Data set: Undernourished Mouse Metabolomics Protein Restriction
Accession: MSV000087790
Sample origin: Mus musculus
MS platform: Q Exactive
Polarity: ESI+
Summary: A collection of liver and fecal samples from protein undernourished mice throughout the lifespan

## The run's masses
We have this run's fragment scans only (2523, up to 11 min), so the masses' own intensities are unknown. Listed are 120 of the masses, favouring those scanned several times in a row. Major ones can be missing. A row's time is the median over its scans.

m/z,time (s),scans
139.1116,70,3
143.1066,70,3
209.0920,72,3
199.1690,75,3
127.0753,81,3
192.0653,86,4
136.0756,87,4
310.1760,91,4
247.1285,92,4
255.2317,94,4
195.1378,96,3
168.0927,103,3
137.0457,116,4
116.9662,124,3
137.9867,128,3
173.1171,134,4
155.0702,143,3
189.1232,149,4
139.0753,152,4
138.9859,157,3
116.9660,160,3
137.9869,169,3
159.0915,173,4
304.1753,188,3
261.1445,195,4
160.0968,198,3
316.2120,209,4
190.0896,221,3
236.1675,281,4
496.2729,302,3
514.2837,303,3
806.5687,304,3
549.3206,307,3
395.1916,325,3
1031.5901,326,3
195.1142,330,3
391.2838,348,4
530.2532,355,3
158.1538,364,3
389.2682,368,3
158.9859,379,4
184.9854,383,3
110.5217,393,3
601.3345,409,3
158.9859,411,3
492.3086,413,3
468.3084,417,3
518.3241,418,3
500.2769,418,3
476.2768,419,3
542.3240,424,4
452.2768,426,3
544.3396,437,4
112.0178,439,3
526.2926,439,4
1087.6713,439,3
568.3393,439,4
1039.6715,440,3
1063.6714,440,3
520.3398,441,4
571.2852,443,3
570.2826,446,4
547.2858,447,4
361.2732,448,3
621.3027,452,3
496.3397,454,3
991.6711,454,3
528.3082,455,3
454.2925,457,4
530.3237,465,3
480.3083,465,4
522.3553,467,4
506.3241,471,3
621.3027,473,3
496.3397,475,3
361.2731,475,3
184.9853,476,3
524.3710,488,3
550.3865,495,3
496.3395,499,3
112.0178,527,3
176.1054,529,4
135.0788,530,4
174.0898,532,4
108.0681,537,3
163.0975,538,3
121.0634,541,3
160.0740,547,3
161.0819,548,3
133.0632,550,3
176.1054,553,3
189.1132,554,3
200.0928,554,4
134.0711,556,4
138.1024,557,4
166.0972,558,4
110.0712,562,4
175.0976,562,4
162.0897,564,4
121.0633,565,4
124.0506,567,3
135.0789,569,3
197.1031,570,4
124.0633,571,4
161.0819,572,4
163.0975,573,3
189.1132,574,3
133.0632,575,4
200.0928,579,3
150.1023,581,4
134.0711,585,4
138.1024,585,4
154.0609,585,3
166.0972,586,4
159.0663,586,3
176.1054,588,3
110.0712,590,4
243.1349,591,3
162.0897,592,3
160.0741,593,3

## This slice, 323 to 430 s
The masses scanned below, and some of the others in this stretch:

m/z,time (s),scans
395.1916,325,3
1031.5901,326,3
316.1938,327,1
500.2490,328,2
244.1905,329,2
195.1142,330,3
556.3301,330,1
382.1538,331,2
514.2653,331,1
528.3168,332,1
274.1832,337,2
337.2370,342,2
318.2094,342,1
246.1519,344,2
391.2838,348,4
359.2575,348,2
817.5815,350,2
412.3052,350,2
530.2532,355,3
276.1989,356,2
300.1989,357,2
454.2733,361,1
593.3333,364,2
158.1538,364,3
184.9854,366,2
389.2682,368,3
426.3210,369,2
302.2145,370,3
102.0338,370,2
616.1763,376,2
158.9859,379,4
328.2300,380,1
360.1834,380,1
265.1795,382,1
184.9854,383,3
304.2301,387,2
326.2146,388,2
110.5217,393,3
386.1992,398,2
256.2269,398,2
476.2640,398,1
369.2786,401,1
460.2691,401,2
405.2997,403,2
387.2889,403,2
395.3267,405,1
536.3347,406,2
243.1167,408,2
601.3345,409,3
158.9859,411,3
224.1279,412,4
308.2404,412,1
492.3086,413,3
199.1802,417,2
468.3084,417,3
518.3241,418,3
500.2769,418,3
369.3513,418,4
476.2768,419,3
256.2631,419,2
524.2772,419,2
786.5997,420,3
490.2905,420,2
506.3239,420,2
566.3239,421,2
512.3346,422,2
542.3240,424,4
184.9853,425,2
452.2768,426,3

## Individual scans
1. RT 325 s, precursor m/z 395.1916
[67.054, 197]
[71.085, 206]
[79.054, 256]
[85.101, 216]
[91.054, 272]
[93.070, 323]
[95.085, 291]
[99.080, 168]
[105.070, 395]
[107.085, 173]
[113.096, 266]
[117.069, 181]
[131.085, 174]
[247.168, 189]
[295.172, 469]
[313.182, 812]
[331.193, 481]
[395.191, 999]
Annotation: Level 4: C24H25F2N2O+.
Assigned peaks: 395.191 = C24H25F2N2O+ precursor; 331.193 = C23H25NO+•; 295.172 = C20H22FN+•; 131.085 = C10H11+; 117.069 = C9H9+; 113.096 = C7H13O+; 107.085 = C8H11+; 105.070 = C8H9+; 99.080 = C6H11O+; 95.085 = C7H11+; 93.070 = C7H9+; 91.054 = C7H7+; 85.101 = C6H13+; 79.054 = C6H7+; 71.085 = C5H11+; 67.054 = C5H7+

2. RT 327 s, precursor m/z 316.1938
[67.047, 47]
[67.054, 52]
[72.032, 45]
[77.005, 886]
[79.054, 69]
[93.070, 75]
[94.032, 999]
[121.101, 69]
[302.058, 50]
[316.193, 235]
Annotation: Composition C16H30NO3S+; not identified further. Estimated probability 0.92.
Assigned peaks: 316.193 = C16H30NO3S+ precursor; 121.101 = C9H13+ loss of C7H17NO3S; 94.032 = C2H8NOS+; 93.070 = C7H9+; 79.054 = C6H7+; 77.005 = C2H5OS+; 67.054 = C5H7+

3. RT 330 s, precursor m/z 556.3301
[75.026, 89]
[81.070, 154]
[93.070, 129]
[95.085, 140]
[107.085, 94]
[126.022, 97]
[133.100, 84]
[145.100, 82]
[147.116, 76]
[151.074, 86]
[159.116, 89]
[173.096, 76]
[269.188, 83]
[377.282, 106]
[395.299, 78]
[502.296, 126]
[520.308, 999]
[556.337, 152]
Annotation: Composition C29H50NO7S+; not identified further. Estimated probability 0.98. Class: Steroids and steroid derivatives.
Assigned peaks: 520.308 = C29H46NO5S+ loss of 2 H2O; 502.296 = C29H44NO4S+ loss of 3 H2O; 395.299 = C20H43O7+ loss of C9H7NS; 377.282 = C27H37O+; 173.096 = C12H13O+; 159.116 = C12H15+; 151.074 = C9H11O2+; 147.116 = C11H15+; 145.100 = C11H13+; 133.100 = C10H13+; 126.022 = C2H8NO3S+; 107.085 = C8H11+; 95.085 = C7H11+; 93.070 = C7H9+; 81.070 = C6H9+; 75.026 = C3H7S+

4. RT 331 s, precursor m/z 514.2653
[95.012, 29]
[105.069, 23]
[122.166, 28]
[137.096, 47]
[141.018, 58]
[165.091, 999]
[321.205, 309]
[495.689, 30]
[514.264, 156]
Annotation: Likely formula C25H36O10 ([M+NH4]+, ion C25H40NO10+). Estimated probability 0.97. Class: Organooxygen compounds.
Possible structures for C25H36O10 [M+NH4]+ (probability): alpha-CMBHC glucuronide, Cc1c(C)c2c(c(C)c1OC1OC(C(=O)O)C(O)C(O)C1O)CCC(C)(CCCC(C)C(=O)O)O2 (0.16); none of these (0.84)
Assigned peaks: 514.264 = C25H40NO10+ precursor; 321.205 = C19H29O4+ loss of C6H11NO6; 165.091 = C10H13O2+; 141.018 = C6H5O4+; 137.096 = C9H13O+

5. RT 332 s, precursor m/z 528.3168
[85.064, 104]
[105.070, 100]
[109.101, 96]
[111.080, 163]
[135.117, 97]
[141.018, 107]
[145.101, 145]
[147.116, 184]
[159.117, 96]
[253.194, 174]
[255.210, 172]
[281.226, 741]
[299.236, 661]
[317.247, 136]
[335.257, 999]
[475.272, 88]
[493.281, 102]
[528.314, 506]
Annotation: Likely formula C27H42O9 ([M+NH4]+, ion C27H46NO9+). Estimated probability 0.90. Class: Steroids and steroid derivatives.
Assigned peaks: 528.314 = C27H46NO9+ precursor; 335.257 = C21H35O3+ loss of C6H11NO6; 317.247 = C21H33O2+; 299.236 = C21H31O+; 281.226 = C21H29+; 255.210 = C19H27+; 253.194 = C19H25+; 159.117 = C12H15+; 147.116 = C11H15+; 145.101 = C11H13+; 141.018 = C6H5O4+; 135.117 = C10H15+; 111.080 = C7H11O+; 109.101 = C8H13+; 105.070 = C8H9+; 85.064 = C5H9O+

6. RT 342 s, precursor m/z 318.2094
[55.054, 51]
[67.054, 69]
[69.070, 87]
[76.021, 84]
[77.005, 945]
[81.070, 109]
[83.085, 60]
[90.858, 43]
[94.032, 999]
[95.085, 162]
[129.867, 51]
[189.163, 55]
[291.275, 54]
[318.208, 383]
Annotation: Composition C16H32NO3S+; not identified further. Estimated probability 0.91.
Assigned peaks: 318.208 = C16H32NO3S+ precursor; 189.163 = C14H21+; 95.085 = C7H11+; 94.032 = C2H8NOS+; 83.085 = C6H11+; 81.070 = C6H9+; 77.005 = C2H5OS+; 76.021 = C2H6NS+; 69.070 = C5H9+; 67.054 = C5H7+; 55.054 = C4H7+

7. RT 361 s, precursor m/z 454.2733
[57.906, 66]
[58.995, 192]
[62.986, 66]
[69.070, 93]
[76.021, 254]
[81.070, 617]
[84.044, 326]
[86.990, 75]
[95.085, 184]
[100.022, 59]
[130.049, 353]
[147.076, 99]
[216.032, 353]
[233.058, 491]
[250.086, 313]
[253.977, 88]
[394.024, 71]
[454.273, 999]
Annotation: Likely formula C23H39N3O4S ([M+H]+, ion C23H40N3O4S+). Estimated probability 0.95. Class: Carboxylic acids and derivatives.
Possible structures for C23H39N3O4S [M+H]+ (probability): CC(C)=CCCC(C)=CCCC(C)=CCSCC(N)C(=O)NC(CCC(N)=O)C(=O)O (in silico) (0.20); none of these (0.80)
Assigned peaks: 454.273 = C23H40N3O4S+ precursor; 250.086 = C8H16N3O4S+; 216.032 = C8H10NO4S+; 147.076 = C5H11N2O3+; 130.049 = C5H8NO3+; 95.085 = C7H11+; 86.990 = C3H3OS+; 84.044 = C4H6NO+; 81.070 = C6H9+; 76.021 = C2H6NS+; 69.070 = C5H9+; 58.995 = C2H3S+

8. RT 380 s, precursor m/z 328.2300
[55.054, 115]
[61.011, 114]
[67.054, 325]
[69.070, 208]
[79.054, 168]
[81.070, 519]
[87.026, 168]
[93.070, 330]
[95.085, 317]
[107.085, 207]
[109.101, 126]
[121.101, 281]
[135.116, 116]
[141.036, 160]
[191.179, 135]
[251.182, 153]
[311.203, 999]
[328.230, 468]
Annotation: Composition C18H34NO2S+; not identified further. Estimated probability 0.94.
Assigned peaks: 328.230 = C18H34NO2S+ precursor; 311.203 = C18H31O2S+ loss of NH3; 251.182 = C16H27S+ loss of C2H7NO2; 191.179 = C14H23+ loss of C4H11NO2S; 141.036 = C7H9OS+ loss of C11H25NO; 135.116 = C10H15+ loss of C8H19NO2S; 121.101 = C9H13+; 109.101 = C8H13+; 107.085 = C8H11+; 95.085 = C7H11+; 93.070 = C7H9+; 87.026 = C4H7S+; 81.070 = C6H9+; 79.054 = C6H7+; 69.070 = C5H9+; 67.054 = C5H7+; 61.011 = C2H5S+; 55.054 = C4H7+

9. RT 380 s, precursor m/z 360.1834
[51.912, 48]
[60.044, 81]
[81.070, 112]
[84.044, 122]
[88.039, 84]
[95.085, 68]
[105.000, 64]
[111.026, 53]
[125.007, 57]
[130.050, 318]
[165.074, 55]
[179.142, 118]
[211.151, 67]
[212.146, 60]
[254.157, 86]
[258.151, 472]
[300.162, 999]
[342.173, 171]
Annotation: Likely formula C17H29NO5S ([M+H]+, ion C17H30NO5S+). Estimated probability 0.94. Class: Carboxylic acids and derivatives.
Possible structures for C17H29NO5S [M+H]+ (probability): CCCCCCCCC1OC(=O)CC1SCC(NC(C)=O)C(=O)O (in silico) (0.17); none of these (0.83)
Assigned peaks: 342.173 = C17H28NO4S+ loss of H2O; 300.162 = C15H26NO3S+ loss of C2H4O2; 258.151 = C13H24NO2S+ loss of C4H6O3; 254.157 = C14H24NOS+ loss of C3H6O4; 212.146 = C12H22NS+ loss of C5H8O5; 211.151 = C13H23S+ loss of C4H7NO5; 179.142 = C12H19O+ loss of C5H11NO4S; 165.074 = C6H13O5+ loss of C11H17NS; 130.050 = C5H8NO3+; 111.026 = C6H7S+; 105.000 = C3H5O2S+; 95.085 = C7H11+; 88.039 = C3H6NO2+; 84.044 = C4H6NO+; 81.070 = C6H9+; 60.044 = C2H6NO+

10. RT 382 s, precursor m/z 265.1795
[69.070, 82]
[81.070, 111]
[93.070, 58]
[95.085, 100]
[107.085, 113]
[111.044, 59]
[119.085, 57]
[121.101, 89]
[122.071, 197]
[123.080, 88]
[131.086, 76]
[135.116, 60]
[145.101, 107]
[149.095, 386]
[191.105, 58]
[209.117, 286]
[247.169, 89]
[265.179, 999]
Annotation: Composition C16H25O3+; not identified further. Estimated probability 0.99.
Possible structures for C16H24O3 [M+H]+ (probability): dinor-OPDA, CCC=CCC1C(=O)C=CC1CCCCCC(=O)O (0.18); none of these (0.82)
Assigned peaks: 265.179 = C16H25O3+ precursor; 247.169 = C16H23O2+ loss of H2O; 209.117 = C12H17O3+ loss of C4H8; 191.105 = C12H15O2+ loss of C4H10O; 149.095 = C10H13O+ loss of C6H12O2; 145.101 = C11H13+ loss of C5H12O3; 135.116 = C10H15+ loss of C6H10O3; 131.086 = C10H11+ loss of C6H14O3; 123.080 = C8H11O+ loss of C8H14O2; 121.101 = C9H13+ loss of C7H12O3; 119.085 = C9H11+ loss of C7H14O3; 111.044 = C6H7O2+ loss of C10H18O; 107.085 = C8H11+ loss of C8H14O3; 95.085 = C7H11+ loss of C9H14O3; 93.070 = C7H9+ loss of C9H16O3; 81.070 = C6H9+ loss of C10H16O3; 69.070 = C5H9+ loss of C11H16O3

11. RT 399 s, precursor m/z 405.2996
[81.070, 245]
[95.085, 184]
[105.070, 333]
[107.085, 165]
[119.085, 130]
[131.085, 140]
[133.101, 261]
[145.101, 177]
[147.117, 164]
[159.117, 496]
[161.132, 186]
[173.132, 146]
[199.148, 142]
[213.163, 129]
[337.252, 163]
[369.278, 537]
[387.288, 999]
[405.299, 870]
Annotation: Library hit: COC(=O)CCC(C)C1CCC2C3CC(=O)C4CC(O)CCC4(C)C3CCC12C; C25H40O4; [M+H]+. Compound class: Lipids and lipid-like molecules / Steroids and steroid derivatives.
Assigned peaks: 405.299 = C25H41O4+ precursor; 387.288 = C25H39O3+ loss of H2O; 369.278 = C25H37O2+ loss of 2 H2O; 213.163 = C16H21+ loss of C9H20O4; 199.148 = C15H19+; 173.132 = C13H17+; 161.132 = C12H17+; 159.117 = C12H15+; 147.117 = C11H15+; 145.101 = C11H13+; 133.101 = C10H13+; 131.085 = C10H11+; 119.085 = C9H11+; 107.085 = C8H11+; 105.070 = C8H9+; 95.085 = C7H11+; 81.070 = C6H9+

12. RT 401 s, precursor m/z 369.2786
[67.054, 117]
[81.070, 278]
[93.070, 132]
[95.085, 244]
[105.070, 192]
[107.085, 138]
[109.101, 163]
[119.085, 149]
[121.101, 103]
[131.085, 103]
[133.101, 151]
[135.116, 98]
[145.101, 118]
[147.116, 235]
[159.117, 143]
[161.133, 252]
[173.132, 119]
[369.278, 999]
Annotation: Appears at about the same time as scan 11, and together they fit one molecule, C25H40O4, as [M+H]+ there and [M+H-2H2O]+ here. So this ion is probably C25H37O2+.
Assigned peaks: 369.278 = C25H37O2+ precursor; 173.132 = C13H17+ loss of C12H20O2; 161.133 = C12H17+; 159.117 = C12H15+; 147.116 = C11H15+; 145.101 = C11H13+; 135.116 = C10H15+; 133.101 = C10H13+; 131.085 = C10H11+; 121.101 = C9H13+; 119.085 = C9H11+; 109.101 = C8H13+; 107.085 = C8H11+; 105.070 = C8H9+; 95.085 = C7H11+; 93.070 = C7H9+; 81.070 = C6H9+; 67.054 = C5H7+

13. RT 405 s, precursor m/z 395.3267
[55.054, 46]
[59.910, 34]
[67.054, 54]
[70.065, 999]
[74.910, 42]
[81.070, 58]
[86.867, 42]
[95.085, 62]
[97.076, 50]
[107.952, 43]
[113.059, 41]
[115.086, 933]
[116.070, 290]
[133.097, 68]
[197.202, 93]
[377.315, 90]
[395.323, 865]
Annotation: [M+H]+ of C23H42N2O3. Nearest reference: FA 18:2 amide of ornithine; the fit is partial. The chain is known only by its carbons and double bonds. Compound class: N-acyl amide.
Assigned peaks: 395.323 = C23H43N2O3+ precursor; 133.097 = C5H13N2O2+; 116.070 = C5H10NO2+; 115.086 = C5H11N2O+; 97.076 = C5H9N2+; 95.085 = C7H11+; 81.070 = C6H9+; 70.065 = C4H8N+; 67.054 = C5H7+

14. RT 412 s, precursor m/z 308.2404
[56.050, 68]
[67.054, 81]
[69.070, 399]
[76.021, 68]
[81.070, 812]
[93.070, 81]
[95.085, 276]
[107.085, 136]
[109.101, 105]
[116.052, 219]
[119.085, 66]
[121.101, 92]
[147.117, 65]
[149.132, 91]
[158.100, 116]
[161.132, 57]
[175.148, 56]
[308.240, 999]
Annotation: Tentative formulas, best first: C19H34NS+, score 0.87. The first would be C19H33NS as [M+H]+. If C19H34NS+: assigned ions: 175.148 C13H19+, 161.132 C12H17+, 158.100 C8H16NS+, 149.132 C11H17+, 147.117 C11H15+, 121.101 C9H13+, 119.085 C9H11+, 116.052 C5H10NS+, 109.101 C8H13+, 107.085 C8H11+, 95.085 C7H11+, 93.070 C7H9+, 81.070 C6H9+, 76.021 C2H6NS+, 69.070 C5H9+, 67.054 C5H7+, 56.050 C3H6N+.

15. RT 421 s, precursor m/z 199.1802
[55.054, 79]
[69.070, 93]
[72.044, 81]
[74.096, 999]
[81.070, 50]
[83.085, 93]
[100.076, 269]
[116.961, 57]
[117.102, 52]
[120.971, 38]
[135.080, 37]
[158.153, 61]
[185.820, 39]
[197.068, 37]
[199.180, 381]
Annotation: Likely formula C11H22N2O ([M+H]+, ion C11H23N2O+). Estimated probability 0.94. Class: Organic carbonic acids and derivatives.
Possible structures for C11H22N2O [M+H]+ (probability): 3-cyclohexyl-1,1-diethylurea, CCN(CC)C(=O)NC1CCCCC1 (0.20); none of these (0.80)
Assigned peaks: 199.180 = C11H23N2O+ precursor; 158.153 = C9H20NO+ loss of C2H3N; 117.102 = C5H13N2O+ loss of C6H10; 100.076 = C5H10NO+ loss of C6H13N; 83.085 = C6H11+ loss of C5H12N2O; 81.070 = C6H9+ loss of C5H14N2O; 74.096 = C4H12N+ loss of C7H11NO; 72.044 = C3H6NO+ loss of C8H17N; 69.070 = C5H9+ loss of C6H14N2O; 55.054 = C4H7+ loss of C7H16N2O

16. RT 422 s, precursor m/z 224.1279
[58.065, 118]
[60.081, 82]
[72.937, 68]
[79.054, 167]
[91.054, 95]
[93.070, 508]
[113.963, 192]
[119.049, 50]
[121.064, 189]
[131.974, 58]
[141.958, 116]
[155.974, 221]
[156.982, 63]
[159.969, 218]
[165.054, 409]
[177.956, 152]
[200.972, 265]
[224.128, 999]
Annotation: Composition C12H18NO3+; not identified further. Estimated probability 1.00.
Assigned peaks: 224.128 = C12H18NO3+ precursor; 165.054 = C9H9O3+ loss of C3H9N; 121.064 = C8H9O+ loss of C4H9NO2; 119.049 = C8H7O+ loss of C4H11NO2; 93.070 = C7H9+ loss of C5H9NO3; 91.054 = C7H7+ loss of C5H11NO3; 79.054 = C6H7+ loss of C6H11NO3; 60.081 = C3H10N+ loss of C9H8O3; 58.065 = C3H8N+ loss of C9H10O3

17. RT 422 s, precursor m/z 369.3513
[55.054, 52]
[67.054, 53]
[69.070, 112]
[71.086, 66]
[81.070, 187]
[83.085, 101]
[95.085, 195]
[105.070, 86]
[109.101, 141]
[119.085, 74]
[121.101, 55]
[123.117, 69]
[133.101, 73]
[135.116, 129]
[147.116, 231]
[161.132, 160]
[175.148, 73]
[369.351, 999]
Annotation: Composition C27H45+; not identified further. Estimated probability 1.00. Class: Steroids and steroid derivatives.
Assigned peaks: 369.351 = C27H45+ precursor; 175.148 = C13H19+ loss of C14H26; 161.132 = C12H17+; 147.116 = C11H15+; 135.116 = C10H15+; 133.101 = C10H13+; 123.117 = C9H15+; 121.101 = C9H13+; 119.085 = C9H11+; 109.101 = C8H13+; 105.070 = C8H9+; 95.085 = C7H11+; 83.085 = C6H11+; 81.070 = C6H9+; 71.086 = C5H11+; 69.070 = C5H9+; 67.054 = C5H7+; 55.054 = C4H7+

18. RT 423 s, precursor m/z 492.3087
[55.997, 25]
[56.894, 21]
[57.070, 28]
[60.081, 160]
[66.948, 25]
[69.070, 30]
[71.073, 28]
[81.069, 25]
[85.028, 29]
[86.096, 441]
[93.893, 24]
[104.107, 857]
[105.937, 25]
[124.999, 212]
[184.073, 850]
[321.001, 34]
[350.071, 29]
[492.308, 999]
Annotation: LPC 16:2, C24H46NO7P, [M+H]+; lysophosphatidylcholine by its class-specific fragments.
Assigned peaks: 492.308 = C24H47NO7P+ precursor; 184.073 = C5H15NO4P+; 124.999 = C2H6O4P+; 104.107 = C5H14NO+; 86.096 = C5H12N+; 60.081 = C3H10N+

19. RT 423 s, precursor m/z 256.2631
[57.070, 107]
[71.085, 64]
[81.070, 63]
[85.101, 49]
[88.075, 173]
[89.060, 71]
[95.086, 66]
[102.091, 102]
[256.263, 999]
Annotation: [M+H]+ of C16H33NO. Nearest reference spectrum Palmitamide, CCCCCCCCCCCCCCCC(N)=O; the fit is partial, so an isomer is as likely. Chain isomers are possible. (Lipids and lipid-like molecules / Fatty Acyls).
Assigned peaks: 256.263 = C16H34NO+ precursor; 102.091 = C5H12NO+ loss of C11H22; 95.086 = C7H11+; 88.075 = C4H10NO+ loss of C12H24; 85.101 = C6H13+ loss of C10H21NO; 81.070 = C6H9+; 71.085 = C5H11+ loss of C11H23NO; 57.070 = C4H9+ loss of C12H25NO

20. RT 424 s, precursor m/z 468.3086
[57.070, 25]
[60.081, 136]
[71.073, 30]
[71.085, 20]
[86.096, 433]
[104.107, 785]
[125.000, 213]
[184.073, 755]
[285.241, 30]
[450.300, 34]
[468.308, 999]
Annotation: lysophosphatidylcholine; LPC 14:0; C22H46NO7P; [M+H]+. Branching and the place of the chain on the backbone are not determined.
Assigned peaks: 468.308 = C22H47NO7P+ precursor; 184.073 = C5H15NO4P+; 125.000 = C2H6O4P+; 104.107 = C5H14NO+; 86.096 = C5H12N+; 60.081 = C3H10N+

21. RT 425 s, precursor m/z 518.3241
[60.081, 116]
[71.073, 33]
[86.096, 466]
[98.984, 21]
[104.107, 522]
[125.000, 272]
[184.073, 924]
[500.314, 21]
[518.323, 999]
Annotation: Level 3: LPC 18:3 | C26H48NO7P | [M+H]+.
Assigned peaks: 518.323 = C26H49NO7P+ precursor; 184.073 = C5H15NO4P+; 125.000 = C2H6O4P+; 104.107 = C5H14NO+; 86.096 = C5H12N+; 60.081 = C3H10N+

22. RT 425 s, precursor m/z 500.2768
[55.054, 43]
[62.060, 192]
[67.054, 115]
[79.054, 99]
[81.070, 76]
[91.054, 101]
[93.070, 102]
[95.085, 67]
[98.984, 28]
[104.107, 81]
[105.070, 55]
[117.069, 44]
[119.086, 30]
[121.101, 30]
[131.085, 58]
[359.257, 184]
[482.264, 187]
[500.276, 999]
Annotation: Composition C25H43NO7P+; not identified further. Estimated probability 0.97. Class: Glycerophospholipids.
Assigned peaks: 500.276 = C25H43NO7P+ precursor; 482.264 = C25H41NO6P+ loss of H2O; 359.257 = C23H35O3+ loss of C2H8NO4P; 131.085 = C10H11+; 121.101 = C9H13+; 119.086 = C9H11+; 117.069 = C9H9+; 105.070 = C8H9+; 104.107 = C5H14NO+; 98.984 = H4O4P+; 95.085 = C7H11+; 93.070 = C7H9+; 91.054 = C7H7+; 81.070 = C6H9+; 79.054 = C6H7+; 67.054 = C5H7+; 62.060 = C2H8NO+; 55.054 = C4H7+

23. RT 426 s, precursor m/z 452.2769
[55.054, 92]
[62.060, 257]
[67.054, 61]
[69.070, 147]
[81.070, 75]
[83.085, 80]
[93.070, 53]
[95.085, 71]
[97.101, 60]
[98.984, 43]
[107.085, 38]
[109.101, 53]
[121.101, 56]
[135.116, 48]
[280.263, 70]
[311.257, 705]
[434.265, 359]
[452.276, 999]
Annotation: Lipid: LPE 16:1 (C21H42NO7P, [M+H]+). Double-bond position and branching are not determined.
Assigned peaks: 452.276 = C21H43NO7P+ precursor; 434.265 = C21H41NO6P+ loss of H2O; 311.257 = C19H35O3+ loss of C2H8NO4P; 280.263 = C18H34NO+ loss of C3H9O6P; 135.116 = C10H15+; 121.101 = C9H13+; 109.101 = C8H13+; 107.085 = C8H11+; 98.984 = H4O4P+; 97.101 = C7H13+; 95.085 = C7H11+; 93.070 = C7H9+; 83.085 = C6H11+; 81.070 = C6H9+; 69.070 = C5H9+; 67.054 = C5H7+; 62.060 = C2H8NO+; 55.054 = C4H7+

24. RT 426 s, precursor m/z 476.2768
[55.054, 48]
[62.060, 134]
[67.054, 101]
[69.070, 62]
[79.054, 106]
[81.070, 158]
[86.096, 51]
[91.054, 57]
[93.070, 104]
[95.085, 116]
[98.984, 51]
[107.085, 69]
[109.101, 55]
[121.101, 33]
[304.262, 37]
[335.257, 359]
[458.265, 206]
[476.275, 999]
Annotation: LPE 18:3, C23H42NO7P, [M+H]+; lysophosphatidylethanolamine by its class-specific fragments. Double-bond position and branching are not determined.
Assigned peaks: 476.275 = C23H43NO7P+ precursor; 458.265 = C23H41NO6P+ loss of H2O; 335.257 = C21H35O3+ loss of C2H8NO4P; 304.262 = C20H34NO+ loss of C3H9O6P; 121.101 = C9H13+; 109.101 = C8H13+; 107.085 = C8H11+; 98.984 = H4O4P+; 95.085 = C7H11+; 93.070 = C7H9+; 91.054 = C7H7+; 81.070 = C6H9+; 79.054 = C6H7+; 69.070 = C5H9+; 67.054 = C5H7+; 62.060 = C2H8NO+; 55.054 = C4H7+

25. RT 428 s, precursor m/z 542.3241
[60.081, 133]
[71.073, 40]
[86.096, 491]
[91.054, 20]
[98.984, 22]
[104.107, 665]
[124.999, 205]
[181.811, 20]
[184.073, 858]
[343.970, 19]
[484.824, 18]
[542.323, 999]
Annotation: Fragments are those of a lysophosphatidylcholine. Mass fits LPC 20:5, C28H48NO7P, as [M+H]+. Double-bond position and branching are not determined.
Assigned peaks: 542.323 = C28H49NO7P+ precursor; 184.073 = C5H15NO4P+; 124.999 = C2H6O4P+; 104.107 = C5H14NO+; 86.096 = C5H12N+; 60.081 = C3H10N+

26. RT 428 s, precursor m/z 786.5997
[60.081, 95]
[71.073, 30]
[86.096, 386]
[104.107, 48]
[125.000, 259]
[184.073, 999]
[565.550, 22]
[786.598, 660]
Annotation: Level 3: PC 36:2 | C44H84NO8P | [M+H]+. Sum composition; the individual chains are not resolved.
Assigned peaks: 786.598 = C44H85NO8P+ precursor; 184.073 = C5H15NO4P+; 125.000 = C2H6O4P+; 104.107 = C5H14NO+; 86.096 = C5H12N+; 60.081 = C3H10N+

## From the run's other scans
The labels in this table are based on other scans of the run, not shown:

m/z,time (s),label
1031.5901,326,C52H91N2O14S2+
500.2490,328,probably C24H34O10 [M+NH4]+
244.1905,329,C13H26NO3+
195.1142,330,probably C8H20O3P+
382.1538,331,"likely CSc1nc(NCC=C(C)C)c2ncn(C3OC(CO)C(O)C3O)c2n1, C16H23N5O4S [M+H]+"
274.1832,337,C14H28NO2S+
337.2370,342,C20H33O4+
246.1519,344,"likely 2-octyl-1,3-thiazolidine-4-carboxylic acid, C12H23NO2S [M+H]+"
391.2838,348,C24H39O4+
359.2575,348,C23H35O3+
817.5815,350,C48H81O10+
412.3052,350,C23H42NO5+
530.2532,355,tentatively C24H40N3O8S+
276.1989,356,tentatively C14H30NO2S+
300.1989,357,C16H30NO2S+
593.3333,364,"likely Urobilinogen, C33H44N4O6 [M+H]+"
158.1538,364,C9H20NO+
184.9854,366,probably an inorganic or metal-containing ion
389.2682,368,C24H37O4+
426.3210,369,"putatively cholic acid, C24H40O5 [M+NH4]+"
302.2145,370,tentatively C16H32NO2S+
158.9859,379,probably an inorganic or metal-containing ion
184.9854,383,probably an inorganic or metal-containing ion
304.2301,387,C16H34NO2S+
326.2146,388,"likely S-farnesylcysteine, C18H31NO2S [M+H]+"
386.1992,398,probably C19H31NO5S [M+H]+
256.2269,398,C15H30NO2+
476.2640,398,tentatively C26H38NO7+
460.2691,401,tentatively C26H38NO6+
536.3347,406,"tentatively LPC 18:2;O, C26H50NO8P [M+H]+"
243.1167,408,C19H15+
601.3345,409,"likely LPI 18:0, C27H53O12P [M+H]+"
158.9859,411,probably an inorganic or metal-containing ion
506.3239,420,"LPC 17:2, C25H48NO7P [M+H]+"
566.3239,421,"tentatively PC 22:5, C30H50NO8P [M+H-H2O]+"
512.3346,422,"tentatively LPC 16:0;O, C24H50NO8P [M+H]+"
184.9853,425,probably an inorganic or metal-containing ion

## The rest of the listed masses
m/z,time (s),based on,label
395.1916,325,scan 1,C24H25F2N2O+
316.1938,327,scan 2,C16H30NO3S+
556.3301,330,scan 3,C29H50NO7S+
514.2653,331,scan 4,probably C25H36O10 [M+NH4]+
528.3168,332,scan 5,probably C27H42O9 [M+NH4]+
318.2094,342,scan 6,C16H32NO3S+
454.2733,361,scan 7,probably C23H39N3O4S [M+H]+
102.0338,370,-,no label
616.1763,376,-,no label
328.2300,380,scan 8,C18H34NO2S+
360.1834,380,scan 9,probably C17H29NO5S [M+H]+
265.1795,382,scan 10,C16H25O3+
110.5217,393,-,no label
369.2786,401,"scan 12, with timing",probably [M+H-2H2O]+ of the molecule that gives 405.2997 (C25H40O4)
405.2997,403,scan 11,"putatively COC(=O)CCC(C)C1CCC2C3CC(=O)C4CC(O)CCC4(C)C3CCC12C, C25H40O4 [M+H]+"
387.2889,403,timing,probably [M+H-H2O]+ of the molecule that gives 405.2997 (C25H40O4)
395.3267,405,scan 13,"tentatively FA 18:2 amide of ornithine or an isomer, C23H42N2O3 [M+H]+"
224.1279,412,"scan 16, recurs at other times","C12H18NO3+ (perhaps background, or a peak's tail)"
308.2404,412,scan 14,no label
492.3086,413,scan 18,"LPC 16:2, C24H46NO7P [M+H]+"
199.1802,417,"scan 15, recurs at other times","probably C11H22N2O [M+H]+ (perhaps background, or a peak's tail)"
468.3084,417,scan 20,"LPC 14:0, C22H46NO7P [M+H]+"
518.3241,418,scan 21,"LPC 18:3, C26H48NO7P [M+H]+"
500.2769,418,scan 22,C25H43NO7P+
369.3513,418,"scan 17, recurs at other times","C27H45+ (perhaps background, or a peak's tail)"
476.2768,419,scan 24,"LPE 18:3, C23H42NO7P [M+H]+"
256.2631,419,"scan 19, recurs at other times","tentatively Palmitamide or an isomer, C16H33NO [M+H]+, usually a lab contaminant (perhaps background, or a peak's tail)"
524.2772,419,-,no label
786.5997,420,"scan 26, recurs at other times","PC 36:2, C44H84NO8P [M+H]+ (perhaps background, or a peak's tail)"
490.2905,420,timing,probably [M+Na]+ of the molecule that gives 468.3084 (LPC 14:0)
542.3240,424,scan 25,"LPC 20:5, C28H48NO7P [M+H]+"
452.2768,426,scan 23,"LPE 16:1, C21H42NO7P [M+H]+"

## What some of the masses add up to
- At 403 s, 3 masses probably come from one molecule, putatively COC(=O)CCC(C)C1CCC2C3CC(=O)C4CC(O)CCC4(C)C3CCC12C (C25H40O4): 405.2997 [M+H]+, 387.2889 [M+H-H2O]+ and 369.2786 [M+H-2H2O]+.
- At 417 s, 2 masses probably come from one molecule, LPC 14:0 (C22H46NO7P): 468.3084 [M+H]+ and 490.2905 [M+Na]+.